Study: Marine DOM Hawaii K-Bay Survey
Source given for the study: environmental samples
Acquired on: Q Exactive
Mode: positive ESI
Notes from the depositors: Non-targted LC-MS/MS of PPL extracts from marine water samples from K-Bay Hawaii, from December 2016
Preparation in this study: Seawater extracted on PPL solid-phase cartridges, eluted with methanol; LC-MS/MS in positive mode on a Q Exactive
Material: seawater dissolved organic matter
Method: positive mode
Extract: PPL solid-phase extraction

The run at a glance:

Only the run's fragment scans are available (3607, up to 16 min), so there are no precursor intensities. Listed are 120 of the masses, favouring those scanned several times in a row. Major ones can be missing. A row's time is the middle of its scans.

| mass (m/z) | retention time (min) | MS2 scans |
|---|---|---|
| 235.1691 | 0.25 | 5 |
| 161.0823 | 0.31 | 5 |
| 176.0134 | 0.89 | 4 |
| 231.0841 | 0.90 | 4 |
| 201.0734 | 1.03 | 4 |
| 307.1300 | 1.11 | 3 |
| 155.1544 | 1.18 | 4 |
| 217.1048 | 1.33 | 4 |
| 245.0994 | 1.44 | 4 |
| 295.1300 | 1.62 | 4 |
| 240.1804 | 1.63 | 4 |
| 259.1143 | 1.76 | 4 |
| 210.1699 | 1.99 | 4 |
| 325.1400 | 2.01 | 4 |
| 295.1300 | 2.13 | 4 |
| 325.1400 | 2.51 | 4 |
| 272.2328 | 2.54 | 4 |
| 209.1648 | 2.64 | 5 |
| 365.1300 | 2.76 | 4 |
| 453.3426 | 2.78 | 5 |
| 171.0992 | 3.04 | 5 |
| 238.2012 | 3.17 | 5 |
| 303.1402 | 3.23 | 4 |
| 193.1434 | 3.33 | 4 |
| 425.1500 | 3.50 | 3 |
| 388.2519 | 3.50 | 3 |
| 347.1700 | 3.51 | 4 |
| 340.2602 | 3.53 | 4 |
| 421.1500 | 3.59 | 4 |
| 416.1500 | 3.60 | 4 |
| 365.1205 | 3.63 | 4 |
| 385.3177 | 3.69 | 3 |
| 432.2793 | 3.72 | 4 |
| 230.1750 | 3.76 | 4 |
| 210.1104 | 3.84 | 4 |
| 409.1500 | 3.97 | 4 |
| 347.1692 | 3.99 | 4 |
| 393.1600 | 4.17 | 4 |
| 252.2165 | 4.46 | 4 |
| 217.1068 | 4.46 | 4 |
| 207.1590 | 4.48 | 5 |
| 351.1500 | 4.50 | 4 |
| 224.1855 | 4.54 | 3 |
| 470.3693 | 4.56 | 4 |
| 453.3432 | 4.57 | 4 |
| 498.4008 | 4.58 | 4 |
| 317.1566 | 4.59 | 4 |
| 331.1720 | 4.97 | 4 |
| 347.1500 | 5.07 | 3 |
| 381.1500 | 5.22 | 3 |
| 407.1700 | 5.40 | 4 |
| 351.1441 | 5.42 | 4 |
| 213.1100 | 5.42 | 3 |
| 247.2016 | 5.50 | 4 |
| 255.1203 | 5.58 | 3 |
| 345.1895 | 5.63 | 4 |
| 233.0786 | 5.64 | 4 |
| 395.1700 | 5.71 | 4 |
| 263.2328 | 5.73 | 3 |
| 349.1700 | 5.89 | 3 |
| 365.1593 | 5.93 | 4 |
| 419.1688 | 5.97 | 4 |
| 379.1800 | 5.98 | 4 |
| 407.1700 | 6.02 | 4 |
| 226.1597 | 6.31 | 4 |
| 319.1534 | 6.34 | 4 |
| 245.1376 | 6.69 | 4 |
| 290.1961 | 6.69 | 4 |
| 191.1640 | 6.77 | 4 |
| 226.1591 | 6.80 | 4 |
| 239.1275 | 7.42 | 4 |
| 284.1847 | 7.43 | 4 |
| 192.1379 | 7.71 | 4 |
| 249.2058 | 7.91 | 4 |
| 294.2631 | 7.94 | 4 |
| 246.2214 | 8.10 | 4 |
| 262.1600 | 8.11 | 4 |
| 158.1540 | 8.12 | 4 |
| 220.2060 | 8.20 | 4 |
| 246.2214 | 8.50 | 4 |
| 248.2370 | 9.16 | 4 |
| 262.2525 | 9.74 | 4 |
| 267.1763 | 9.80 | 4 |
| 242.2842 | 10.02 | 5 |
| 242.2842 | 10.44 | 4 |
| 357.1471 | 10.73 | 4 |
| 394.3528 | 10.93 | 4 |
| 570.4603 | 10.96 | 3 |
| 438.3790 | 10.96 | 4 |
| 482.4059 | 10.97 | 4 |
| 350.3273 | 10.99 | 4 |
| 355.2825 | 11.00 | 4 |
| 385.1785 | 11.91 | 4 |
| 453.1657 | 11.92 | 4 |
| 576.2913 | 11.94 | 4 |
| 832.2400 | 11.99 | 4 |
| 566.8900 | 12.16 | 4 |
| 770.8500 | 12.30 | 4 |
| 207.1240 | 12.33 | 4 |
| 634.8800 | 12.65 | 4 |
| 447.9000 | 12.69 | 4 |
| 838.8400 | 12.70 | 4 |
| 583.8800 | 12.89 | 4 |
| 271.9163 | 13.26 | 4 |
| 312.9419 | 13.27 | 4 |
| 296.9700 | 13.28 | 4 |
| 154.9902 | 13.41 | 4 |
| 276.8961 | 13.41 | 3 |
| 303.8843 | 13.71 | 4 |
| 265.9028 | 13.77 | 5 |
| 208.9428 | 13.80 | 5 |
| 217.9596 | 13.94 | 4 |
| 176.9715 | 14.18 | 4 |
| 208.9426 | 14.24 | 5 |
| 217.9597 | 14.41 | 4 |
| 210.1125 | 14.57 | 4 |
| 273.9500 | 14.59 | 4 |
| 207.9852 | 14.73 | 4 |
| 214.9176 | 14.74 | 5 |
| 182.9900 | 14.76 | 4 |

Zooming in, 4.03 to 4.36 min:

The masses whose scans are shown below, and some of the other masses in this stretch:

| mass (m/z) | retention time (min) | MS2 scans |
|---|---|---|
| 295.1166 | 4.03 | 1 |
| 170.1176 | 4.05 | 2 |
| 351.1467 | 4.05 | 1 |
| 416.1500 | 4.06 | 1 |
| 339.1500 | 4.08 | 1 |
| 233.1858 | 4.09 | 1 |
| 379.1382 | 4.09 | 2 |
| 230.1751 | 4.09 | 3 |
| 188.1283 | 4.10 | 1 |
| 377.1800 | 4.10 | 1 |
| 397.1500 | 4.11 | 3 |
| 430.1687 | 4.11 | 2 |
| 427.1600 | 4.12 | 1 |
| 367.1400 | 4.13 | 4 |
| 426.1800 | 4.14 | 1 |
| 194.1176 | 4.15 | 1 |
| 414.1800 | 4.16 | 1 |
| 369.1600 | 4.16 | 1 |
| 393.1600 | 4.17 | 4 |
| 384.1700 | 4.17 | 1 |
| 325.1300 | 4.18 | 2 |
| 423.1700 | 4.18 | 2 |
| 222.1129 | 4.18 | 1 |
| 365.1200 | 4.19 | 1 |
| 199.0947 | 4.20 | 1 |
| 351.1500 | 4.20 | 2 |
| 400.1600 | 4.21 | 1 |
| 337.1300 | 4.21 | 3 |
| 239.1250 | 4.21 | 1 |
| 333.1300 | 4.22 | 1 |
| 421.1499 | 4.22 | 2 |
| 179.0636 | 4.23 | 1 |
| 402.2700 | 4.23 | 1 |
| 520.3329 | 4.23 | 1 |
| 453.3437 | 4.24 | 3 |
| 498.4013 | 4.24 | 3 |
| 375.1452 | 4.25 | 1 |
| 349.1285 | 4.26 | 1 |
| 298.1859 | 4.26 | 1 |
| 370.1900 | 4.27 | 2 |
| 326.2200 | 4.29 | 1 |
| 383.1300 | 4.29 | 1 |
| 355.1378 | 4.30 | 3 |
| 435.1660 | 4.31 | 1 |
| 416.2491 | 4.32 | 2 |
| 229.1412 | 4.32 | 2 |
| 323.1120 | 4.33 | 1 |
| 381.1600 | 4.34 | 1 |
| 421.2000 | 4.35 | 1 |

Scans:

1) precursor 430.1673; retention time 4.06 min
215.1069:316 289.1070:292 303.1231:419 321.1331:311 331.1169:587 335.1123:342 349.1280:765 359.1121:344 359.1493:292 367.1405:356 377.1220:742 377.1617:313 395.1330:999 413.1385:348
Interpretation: C19H28NO10+; most likely C19H24O10 as [M+NH4]+. No structure assigned.
Peak formulas, by exact mass:
  395.1330: C19H23O9+ (loss of H2O + NH3)
  377.1220: C19H21O8+ (loss of 2 H2O + NH3)
  367.1405: C18H23O8+ (loss of CH5NO2)
  359.1121: C19H19O7+
  349.1280: C18H21O7+
  335.1123: C17H19O7+
  331.1169: C18H19O6+
  321.1331: C17H21O6+ (loss of C2H7NO4)
  303.1231: C17H19O5+
  289.1070: C16H17O5+
  215.1069: C14H15O2+

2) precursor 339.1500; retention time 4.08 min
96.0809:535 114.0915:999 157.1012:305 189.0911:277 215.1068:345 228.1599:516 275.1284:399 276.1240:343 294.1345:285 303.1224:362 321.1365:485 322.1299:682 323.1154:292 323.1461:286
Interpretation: Fragments with one fitting formula: 157.1012 C12H13+, 96.0809 C6H10N+.

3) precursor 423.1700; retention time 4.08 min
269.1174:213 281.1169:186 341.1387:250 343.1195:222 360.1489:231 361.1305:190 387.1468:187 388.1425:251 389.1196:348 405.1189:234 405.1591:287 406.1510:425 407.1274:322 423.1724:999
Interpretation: Losses from the precursor: H2O to 405.1591.

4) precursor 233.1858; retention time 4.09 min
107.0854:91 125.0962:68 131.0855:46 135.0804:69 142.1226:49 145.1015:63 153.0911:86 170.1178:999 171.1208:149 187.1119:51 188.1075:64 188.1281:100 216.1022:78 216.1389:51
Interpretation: C11H25N2O3+; most likely C11H21NO3 as [M+NH4]+. No structure assigned.
Chance of each structure for C11H21NO3 [M+NH4]+:
  ethyl 9-amino-9-oxononanoate, CCOC(=O)CCCCCCCC(N)=O, p=41%
  CN(C)C(=O)CCCCCCCC(=O)O (in silico), p=3%
  not listed, p=56%
Peak formulas, by exact mass:
  188.1281: C9H18NO3+ (loss of C2H7N)
  170.1178: C9H16NO2+
  142.1226: C8H16NO+ (loss of C3H9NO2)
  125.0962: C8H13O+
  107.0854: C8H11+

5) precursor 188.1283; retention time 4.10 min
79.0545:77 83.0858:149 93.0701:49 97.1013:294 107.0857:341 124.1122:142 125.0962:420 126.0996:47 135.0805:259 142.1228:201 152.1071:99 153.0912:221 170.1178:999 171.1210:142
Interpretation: Tentatively 9-amino-9-oxononanoic acid, NC(=O)CCCCCCCC(=O)O (C9H17NO3, [M+H]+). Likely class: Fatty Acyls.
Chance of each structure for C9H17NO3 [M+H]+:
  9-amino-9-oxononanoic acid, NC(=O)CCCCCCCC(=O)O, p=53%
  8-amino-7-oxononanoic acid, CC(N)C(=O)CCCCCC(=O)O, p=7%
  8-amino-2-methyl-8-oxooctanoic acid, CC(CCCCCC(N)=O)C(=O)O, p=5%
  not listed, p=35%
Peak formulas, by exact mass:
  170.1178: C9H16NO2+ (loss of H2O)
  153.0912: C9H13O2+ (loss of H2O + NH3)
  152.1071: C9H14NO+ (loss of 2 H2O)
  142.1228: C8H16NO+ (loss of CH2O2)
  135.0805: C9H11O+ (loss of 2 H2O + NH3)
  125.0962: C8H13O+ (loss of CH5NO2)
  124.1122: C8H14N+ (loss of CH2O2 + H2O)
  107.0857: C8H11+
  97.1013: C7H13+ (loss of C2H5NO3)
  93.0701: C7H9+
  83.0858: C6H11+ (loss of C3H7NO3)
  79.0545: C6H7+

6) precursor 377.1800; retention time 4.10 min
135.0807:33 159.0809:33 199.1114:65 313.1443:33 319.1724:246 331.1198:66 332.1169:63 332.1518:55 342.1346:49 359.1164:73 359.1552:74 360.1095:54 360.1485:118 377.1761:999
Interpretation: Unknown.

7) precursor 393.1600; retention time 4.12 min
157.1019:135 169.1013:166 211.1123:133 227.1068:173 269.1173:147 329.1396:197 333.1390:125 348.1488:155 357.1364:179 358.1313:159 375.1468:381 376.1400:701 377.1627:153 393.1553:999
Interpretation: Likely metal adduct ion.

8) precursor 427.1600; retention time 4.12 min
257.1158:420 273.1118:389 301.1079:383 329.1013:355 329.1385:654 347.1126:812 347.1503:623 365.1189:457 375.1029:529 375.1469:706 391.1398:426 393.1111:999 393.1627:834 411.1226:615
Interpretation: Losses from the precursor: 2 H2O to 391.1398.

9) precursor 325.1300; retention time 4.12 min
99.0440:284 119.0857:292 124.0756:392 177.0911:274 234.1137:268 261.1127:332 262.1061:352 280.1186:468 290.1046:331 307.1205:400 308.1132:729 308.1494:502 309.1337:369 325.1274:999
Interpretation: Probably not a sample metabolite as such: calcium adduct ion, CaC13H23N3O4+.

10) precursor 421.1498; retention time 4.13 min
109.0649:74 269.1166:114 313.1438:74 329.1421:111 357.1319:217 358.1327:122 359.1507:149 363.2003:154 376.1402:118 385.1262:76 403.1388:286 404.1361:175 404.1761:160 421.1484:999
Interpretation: Composition C21H25O9+; not identified further.
Peak formulas, by exact mass:
  421.1484: C21H25O9+ precursor
  403.1388: C21H23O8+ (loss of H2O)
  385.1262: C21H21O7+ (loss of 2 H2O)
  359.1507: C20H23O6+ (loss of CH2O3)
  357.1319: C20H21O6+ (loss of CH2O2 + H2O)
  313.1438: C19H21O4+ (loss of C2H4O5)
  269.1166: C17H17O3+ (loss of C4H8O6)
  109.0649: C7H9O+

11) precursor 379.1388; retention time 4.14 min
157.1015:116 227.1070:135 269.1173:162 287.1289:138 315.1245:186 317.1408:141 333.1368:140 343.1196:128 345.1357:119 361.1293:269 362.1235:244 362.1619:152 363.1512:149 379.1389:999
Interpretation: C19H23O8+; most likely C19H22O8 as [M+H]+. No structure assigned. This scan alone may not settle the call.
Peak formulas, by exact mass:
  379.1389: C19H23O8+ precursor
  361.1293: C19H21O7+ (loss of H2O)
  343.1196: C19H19O6+ (loss of 2 H2O)
  315.1245: C18H19O5+ (loss of CH2O2 + H2O)
  287.1289: C17H19O4+ (loss of C2H4O4)
  269.1173: C17H17O3+ (loss of C2H6O5)
  227.1070: C15H15O2+ (loss of C4H8O6)
  157.1015: C12H13+

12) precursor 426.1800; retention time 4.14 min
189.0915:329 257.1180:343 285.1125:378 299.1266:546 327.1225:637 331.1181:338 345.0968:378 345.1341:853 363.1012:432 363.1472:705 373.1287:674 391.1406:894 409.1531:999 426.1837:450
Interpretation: Probably not a sample metabolite as such: calcium adduct ion, CaC16H35N2O6Cl+.

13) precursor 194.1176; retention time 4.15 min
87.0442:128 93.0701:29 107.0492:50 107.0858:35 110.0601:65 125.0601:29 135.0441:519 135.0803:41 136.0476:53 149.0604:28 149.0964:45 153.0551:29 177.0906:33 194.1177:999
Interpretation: C11H16NO2+; most likely C11H15NO2 as [M+H]+. No structure assigned.
Peak formulas, by exact mass:
  194.1177: C11H16NO2+ precursor
  177.0906: C11H13O2+ (loss of NH3)
  149.0964: C10H13O+ (loss of CH3NO)
  149.0604: C9H9O2+ (loss of C2H7N)
  135.0803: C9H11O+ (loss of C2H5NO)
  135.0441: C8H7O2+ (loss of C3H9N)
  125.0601: C7H9O2+ (loss of C4H7N)
  110.0601: C6H8NO+ (loss of C5H8O)
  107.0858: C8H11+ (loss of C3H5NO2)
  107.0492: C7H7O+ (loss of C4H9NO)
  93.0701: C7H9+ (loss of C4H7NO2)
  87.0442: C4H7O2+ (loss of C7H9N)

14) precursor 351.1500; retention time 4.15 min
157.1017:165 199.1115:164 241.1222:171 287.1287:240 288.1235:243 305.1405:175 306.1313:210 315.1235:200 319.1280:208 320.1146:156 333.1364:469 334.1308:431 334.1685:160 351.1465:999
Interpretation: Fragments with one fitting formula: 157.1017 C12H13+.

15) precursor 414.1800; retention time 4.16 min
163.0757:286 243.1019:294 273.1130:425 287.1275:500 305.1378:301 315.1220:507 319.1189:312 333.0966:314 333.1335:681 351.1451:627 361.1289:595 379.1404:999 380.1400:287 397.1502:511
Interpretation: Likely metal adduct ion.

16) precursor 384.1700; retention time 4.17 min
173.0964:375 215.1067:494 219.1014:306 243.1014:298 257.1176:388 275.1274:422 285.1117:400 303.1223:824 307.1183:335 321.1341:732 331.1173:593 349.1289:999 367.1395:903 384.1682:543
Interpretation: Probably not a sample metabolite as such: calcium adduct ion, CaC18H29N2O3Na+.

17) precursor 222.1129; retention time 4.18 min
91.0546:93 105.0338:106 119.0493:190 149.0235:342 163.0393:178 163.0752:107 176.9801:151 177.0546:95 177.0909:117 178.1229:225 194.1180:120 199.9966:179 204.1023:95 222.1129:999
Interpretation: Composition C12H16NO3+; not identified further.
Peak formulas, by exact mass:
  222.1129: C12H16NO3+ precursor
  204.1023: C12H14NO2+ (loss of H2O)
  194.1180: C11H16NO2+ (loss of CO)
  178.1229: C11H16NO+ (loss of CO2)
  177.0909: C11H13O2+ (loss of CH3NO)
  177.0546: C10H9O3+ (loss of C2H7N)
  163.0752: C10H11O2+ (loss of C2H5NO)
  163.0393: C9H7O3+ (loss of C3H9N)
  149.0235: C8H5O3+ (loss of C4H11N)
  119.0493: C8H7O+ (loss of C4H9NO2)
  105.0338: C7H5O+ (loss of C5H11NO2)
  91.0546: C7H7+ (loss of C5H9NO3)

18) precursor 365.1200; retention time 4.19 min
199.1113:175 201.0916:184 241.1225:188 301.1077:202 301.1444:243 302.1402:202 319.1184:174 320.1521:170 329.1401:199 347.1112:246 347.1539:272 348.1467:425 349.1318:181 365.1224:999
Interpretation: Tentative composition C16H22NaO8+. This ion alone may not settle the call.
Peak formulas, by exact mass:
  365.1224: C16H22NaO8+ precursor
  347.1112: C16H20NaO7+ (loss of H2O)
  201.0916: C13H13O2+
  199.1113: C14H15O+

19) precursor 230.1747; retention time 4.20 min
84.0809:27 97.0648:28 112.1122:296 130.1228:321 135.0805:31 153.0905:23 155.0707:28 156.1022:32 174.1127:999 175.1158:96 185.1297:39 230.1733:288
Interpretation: Likely Icaridin, CCC(C)OC(=O)N1CCCCC1CCO or a close isomer (C12H23NO3, [M+H]+). Likely class: Piperidines.
Chance of each structure for C12H23NO3 [M+H]+:
  Icaridin, CCC(C)OC(=O)N1CCCCC1CCO, p=40%
  not listed, p=60%
Peak formulas, by exact mass:
  230.1733: C12H24NO3+ precursor
  174.1127: C8H16NO3+ (loss of C4H8)
  130.1228: C7H16NO+ (loss of C5H8O2)
  112.1122: C7H14N+ (loss of C5H10O3)

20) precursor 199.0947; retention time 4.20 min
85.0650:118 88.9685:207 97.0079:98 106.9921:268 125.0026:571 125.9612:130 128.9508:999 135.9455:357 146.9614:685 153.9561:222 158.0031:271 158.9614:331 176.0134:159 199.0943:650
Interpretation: Tentative composition C8H16NaO4+. This ion alone may not settle the call. Much of the strong signal is not assigned to this ion.

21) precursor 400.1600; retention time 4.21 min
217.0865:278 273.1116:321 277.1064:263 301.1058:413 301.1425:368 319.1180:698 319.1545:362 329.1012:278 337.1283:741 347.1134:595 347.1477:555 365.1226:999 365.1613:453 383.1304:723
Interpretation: C18H26NO9+; most likely C18H22O9 as [M+NH4]+. No structure assigned.
Peak formulas, by exact mass:
  365.1226: C18H21O8+ (loss of H2O + NH3)
  347.1134: C18H19O7+ (loss of 2 H2O + NH3)
  337.1283: C17H21O7+ (loss of CH5NO2)
  329.1012: C18H17O6+
  319.1180: C17H19O6+
  301.1058: C17H17O5+
  277.1064: C15H17O5+ (loss of C3H9NO4)
  273.1116: C16H17O4+
  217.0865: C13H13O3+ (loss of C5H13NO6)

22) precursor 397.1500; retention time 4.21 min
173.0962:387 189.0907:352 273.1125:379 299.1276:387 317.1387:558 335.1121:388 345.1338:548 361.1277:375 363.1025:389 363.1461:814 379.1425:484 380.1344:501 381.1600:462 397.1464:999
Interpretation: Likely metal adduct ion.

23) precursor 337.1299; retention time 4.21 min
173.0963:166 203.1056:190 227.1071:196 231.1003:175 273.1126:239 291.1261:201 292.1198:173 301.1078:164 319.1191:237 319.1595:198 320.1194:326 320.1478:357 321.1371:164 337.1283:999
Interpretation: Tentative composition C17H21O7+. This scan alone may not settle the call.
Peak formulas, by exact mass:
  337.1283: C17H21O7+ precursor
  319.1191: C17H19O6+ (loss of H2O)
  301.1078: C17H17O5+ (loss of 2 H2O)
  273.1126: C16H17O4+ (loss of CH2O2 + H2O)
  231.1003: C14H15O3+ (loss of C3H6O4)
  227.1071: C15H15O2+ (loss of C2H6O5)
  203.1056: C13H15O2+ (loss of C4H6O5)
  173.0963: C12H13O+ (loss of C5H8O6)

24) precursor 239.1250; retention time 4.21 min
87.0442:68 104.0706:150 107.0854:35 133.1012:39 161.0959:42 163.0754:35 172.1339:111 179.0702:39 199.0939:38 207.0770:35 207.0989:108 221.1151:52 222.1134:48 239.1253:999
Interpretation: Tentative composition C11H20NaO4+. This spectrum alone may not be enough to confirm it.

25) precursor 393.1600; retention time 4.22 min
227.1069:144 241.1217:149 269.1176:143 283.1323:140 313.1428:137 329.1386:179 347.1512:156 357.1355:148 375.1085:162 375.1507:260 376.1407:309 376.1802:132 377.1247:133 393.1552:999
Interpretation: Losses from the precursor: H2O to 375.1507.

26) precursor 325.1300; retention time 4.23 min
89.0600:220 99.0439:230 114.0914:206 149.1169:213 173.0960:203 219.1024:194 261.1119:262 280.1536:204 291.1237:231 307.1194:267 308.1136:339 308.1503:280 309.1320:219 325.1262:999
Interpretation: Likely metal adduct ion.

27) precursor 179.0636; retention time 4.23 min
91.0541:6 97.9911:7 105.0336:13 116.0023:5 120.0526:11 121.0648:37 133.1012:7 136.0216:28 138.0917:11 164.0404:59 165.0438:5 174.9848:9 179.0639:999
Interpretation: C9H11N2S+; most likely C9H10N2S as [M+H]+. No structure assigned.

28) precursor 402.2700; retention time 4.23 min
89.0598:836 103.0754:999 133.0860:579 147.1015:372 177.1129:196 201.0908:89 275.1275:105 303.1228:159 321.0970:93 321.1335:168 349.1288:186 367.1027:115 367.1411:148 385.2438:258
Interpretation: Tentatively COCCOCCOCCOCCOCCOCCOCCOCCO or a related isomer (C17H36O9, [M+NH4]+).
Chance of each structure for C17H36O9 [M+NH4]+:
  COCCOCCOCCOCCOCCOCCOCCOCCO, p=35%
  not listed, p=65%
Peak formulas, by exact mass:
  385.2438: C17H37O9+ (loss of NH3)
  201.0908: C13H13O2+
  177.1129: C8H17O4+
  147.1015: C7H15O3+
  133.0860: C6H13O3+
  103.0754: C5H11O2+
  89.0598: C4H9O2+

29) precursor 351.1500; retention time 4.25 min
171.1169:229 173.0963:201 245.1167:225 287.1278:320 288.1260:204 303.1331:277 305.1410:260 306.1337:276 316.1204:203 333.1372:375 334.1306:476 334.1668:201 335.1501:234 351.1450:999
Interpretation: Probably not a sample metabolite as such: calcium adduct ion, CaC14H31O5S+.

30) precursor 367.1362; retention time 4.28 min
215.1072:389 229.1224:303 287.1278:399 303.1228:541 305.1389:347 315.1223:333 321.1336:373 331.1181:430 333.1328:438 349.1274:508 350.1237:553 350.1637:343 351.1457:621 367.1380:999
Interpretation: Tentative composition C18H23O8+. This scan alone may not settle the call.
Peak formulas, by exact mass:
  367.1380: C18H23O8+ precursor
  349.1274: C18H21O7+ (loss of H2O)
  331.1181: C18H19O6+ (loss of 2 H2O)
  321.1336: C17H21O6+ (loss of CH2O2)
  305.1389: C17H21O5+ (loss of CH2O3)
  303.1228: C17H19O5+ (loss of CH2O2 + H2O)
  287.1278: C17H19O4+ (loss of CH4O4)
  229.1224: C15H17O2+ (loss of C3H6O6)
  215.1072: C14H15O2+ (loss of C4H8O6)

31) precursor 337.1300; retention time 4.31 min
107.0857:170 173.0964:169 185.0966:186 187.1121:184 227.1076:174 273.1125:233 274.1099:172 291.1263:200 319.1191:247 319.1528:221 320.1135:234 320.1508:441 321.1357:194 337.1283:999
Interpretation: Tentative composition C17H21O7+. This scan alone may not settle the call.
Peak formulas, by exact mass:
  337.1283: C17H21O7+ precursor
  319.1191: C17H19O6+ (loss of H2O)
  273.1125: C16H17O4+ (loss of CH2O2 + H2O)
  227.1076: C15H15O2+ (loss of C2H6O5)
  187.1121: C13H15O+ (loss of C4H6O6)
  185.0966: C13H13O+ (loss of C4H8O6)
  173.0964: C12H13O+ (loss of C5H8O6)
  107.0857: C8H11+

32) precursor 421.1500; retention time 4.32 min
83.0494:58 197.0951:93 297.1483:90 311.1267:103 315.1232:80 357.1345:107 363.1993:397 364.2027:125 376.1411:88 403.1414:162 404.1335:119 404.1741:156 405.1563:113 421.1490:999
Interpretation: Tentative composition C21H25O9+.
Peak formulas, by exact mass:
  421.1490: C21H25O9+ precursor
  403.1414: C21H23O8+ (loss of H2O)
  357.1345: C20H21O6+ (loss of CH2O2 + H2O)
  315.1232: C18H19O5+ (loss of C3H6O4)
  311.1267: C19H19O4+ (loss of C2H6O5)
  297.1483: C19H21O3+ (loss of C2H4O6)
  197.0951: C14H13O+
  83.0494: C5H7O+

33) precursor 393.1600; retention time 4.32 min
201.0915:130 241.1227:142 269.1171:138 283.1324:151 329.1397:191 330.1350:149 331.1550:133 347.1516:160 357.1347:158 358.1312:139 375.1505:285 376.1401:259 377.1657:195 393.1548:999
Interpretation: Losses from the precursor: H2O to 375.1505.

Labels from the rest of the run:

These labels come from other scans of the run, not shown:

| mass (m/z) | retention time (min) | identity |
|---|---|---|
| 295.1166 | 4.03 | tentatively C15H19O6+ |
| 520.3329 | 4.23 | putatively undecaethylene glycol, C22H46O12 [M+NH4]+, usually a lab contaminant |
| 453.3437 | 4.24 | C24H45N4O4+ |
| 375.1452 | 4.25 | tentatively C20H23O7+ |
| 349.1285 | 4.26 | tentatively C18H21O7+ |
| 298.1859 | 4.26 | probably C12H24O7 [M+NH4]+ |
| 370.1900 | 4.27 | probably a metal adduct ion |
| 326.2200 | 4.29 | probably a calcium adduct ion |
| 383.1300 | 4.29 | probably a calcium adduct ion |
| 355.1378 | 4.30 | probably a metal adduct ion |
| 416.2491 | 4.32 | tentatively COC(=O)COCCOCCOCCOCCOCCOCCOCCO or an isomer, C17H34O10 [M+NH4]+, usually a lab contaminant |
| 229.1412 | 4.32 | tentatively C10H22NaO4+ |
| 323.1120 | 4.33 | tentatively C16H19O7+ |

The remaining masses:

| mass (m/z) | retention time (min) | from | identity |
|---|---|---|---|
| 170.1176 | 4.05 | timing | probably [M+H-H2O]+ of the molecule that gives 188.1283 (tentatively 9-amino-9-oxononanoic acid) |
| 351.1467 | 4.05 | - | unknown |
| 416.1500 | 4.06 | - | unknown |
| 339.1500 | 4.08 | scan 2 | unknown |
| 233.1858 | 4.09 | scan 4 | probably C11H21NO3 [M+NH4]+ |
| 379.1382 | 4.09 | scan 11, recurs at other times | probably C19H22O8 [M+H]+ (perhaps background, or a peak's tail) |
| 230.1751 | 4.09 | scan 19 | likely Icaridin or an isomer, C12H23NO3 [M+H]+ |
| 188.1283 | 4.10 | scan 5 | tentatively 9-amino-9-oxononanoic acid, C9H17NO3 [M+H]+ |
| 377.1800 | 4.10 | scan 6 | unknown |
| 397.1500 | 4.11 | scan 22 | probably a metal adduct ion |
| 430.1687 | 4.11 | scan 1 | probably C19H24O10 [M+NH4]+ |
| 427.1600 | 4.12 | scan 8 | unknown |
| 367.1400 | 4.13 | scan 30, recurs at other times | tentatively C18H23O8+ (perhaps background, or a peak's tail) |
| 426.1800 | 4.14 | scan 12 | probably a calcium adduct ion |
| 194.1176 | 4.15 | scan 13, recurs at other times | probably C11H15NO2 [M+H]+ (perhaps background, or a peak's tail) |
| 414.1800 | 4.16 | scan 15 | probably a metal adduct ion |
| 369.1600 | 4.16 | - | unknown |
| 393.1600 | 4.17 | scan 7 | probably a metal adduct ion |
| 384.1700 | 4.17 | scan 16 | probably a calcium adduct ion |
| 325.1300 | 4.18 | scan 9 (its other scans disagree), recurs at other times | probably a calcium adduct ion (perhaps background, or a peak's tail) |
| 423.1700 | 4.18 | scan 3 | unknown |
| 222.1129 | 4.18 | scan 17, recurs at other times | C12H16NO3+ (perhaps background, or a peak's tail) |
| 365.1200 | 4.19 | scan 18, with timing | tentatively C16H22NaO8+, though it may just be [M+H-H2O]+ of the molecule that gives 400.1600 (C18H22O9) |
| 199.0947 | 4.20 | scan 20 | tentatively C8H16NaO4+ (the spectrum may be mixed) |
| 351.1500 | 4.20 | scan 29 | probably a calcium adduct ion |
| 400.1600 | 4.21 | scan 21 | probably C18H22O9 [M+NH4]+ |
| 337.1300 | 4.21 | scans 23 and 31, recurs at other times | tentatively C17H21O7+ (perhaps background, or a peak's tail) |
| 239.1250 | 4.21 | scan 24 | tentatively C11H20NaO4+ |
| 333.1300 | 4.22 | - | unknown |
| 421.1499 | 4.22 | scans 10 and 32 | C21H25O9+ |
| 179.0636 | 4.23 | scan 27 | probably C9H10N2S [M+H]+ |
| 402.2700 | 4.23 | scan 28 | tentatively COCCOCCOCCOCCOCCOCCOCCOCCO or an isomer, C17H36O9 [M+NH4]+, usually a lab contaminant |
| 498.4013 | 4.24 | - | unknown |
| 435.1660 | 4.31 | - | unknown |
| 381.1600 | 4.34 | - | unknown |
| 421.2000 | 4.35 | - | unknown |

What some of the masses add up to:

- At 4.10 min, 2 masses probably come from one molecule, tentatively 9-amino-9-oxononanoic acid (C9H17NO3): 188.1283 [M+H]+ and 170.1176 [M+H-H2O]+.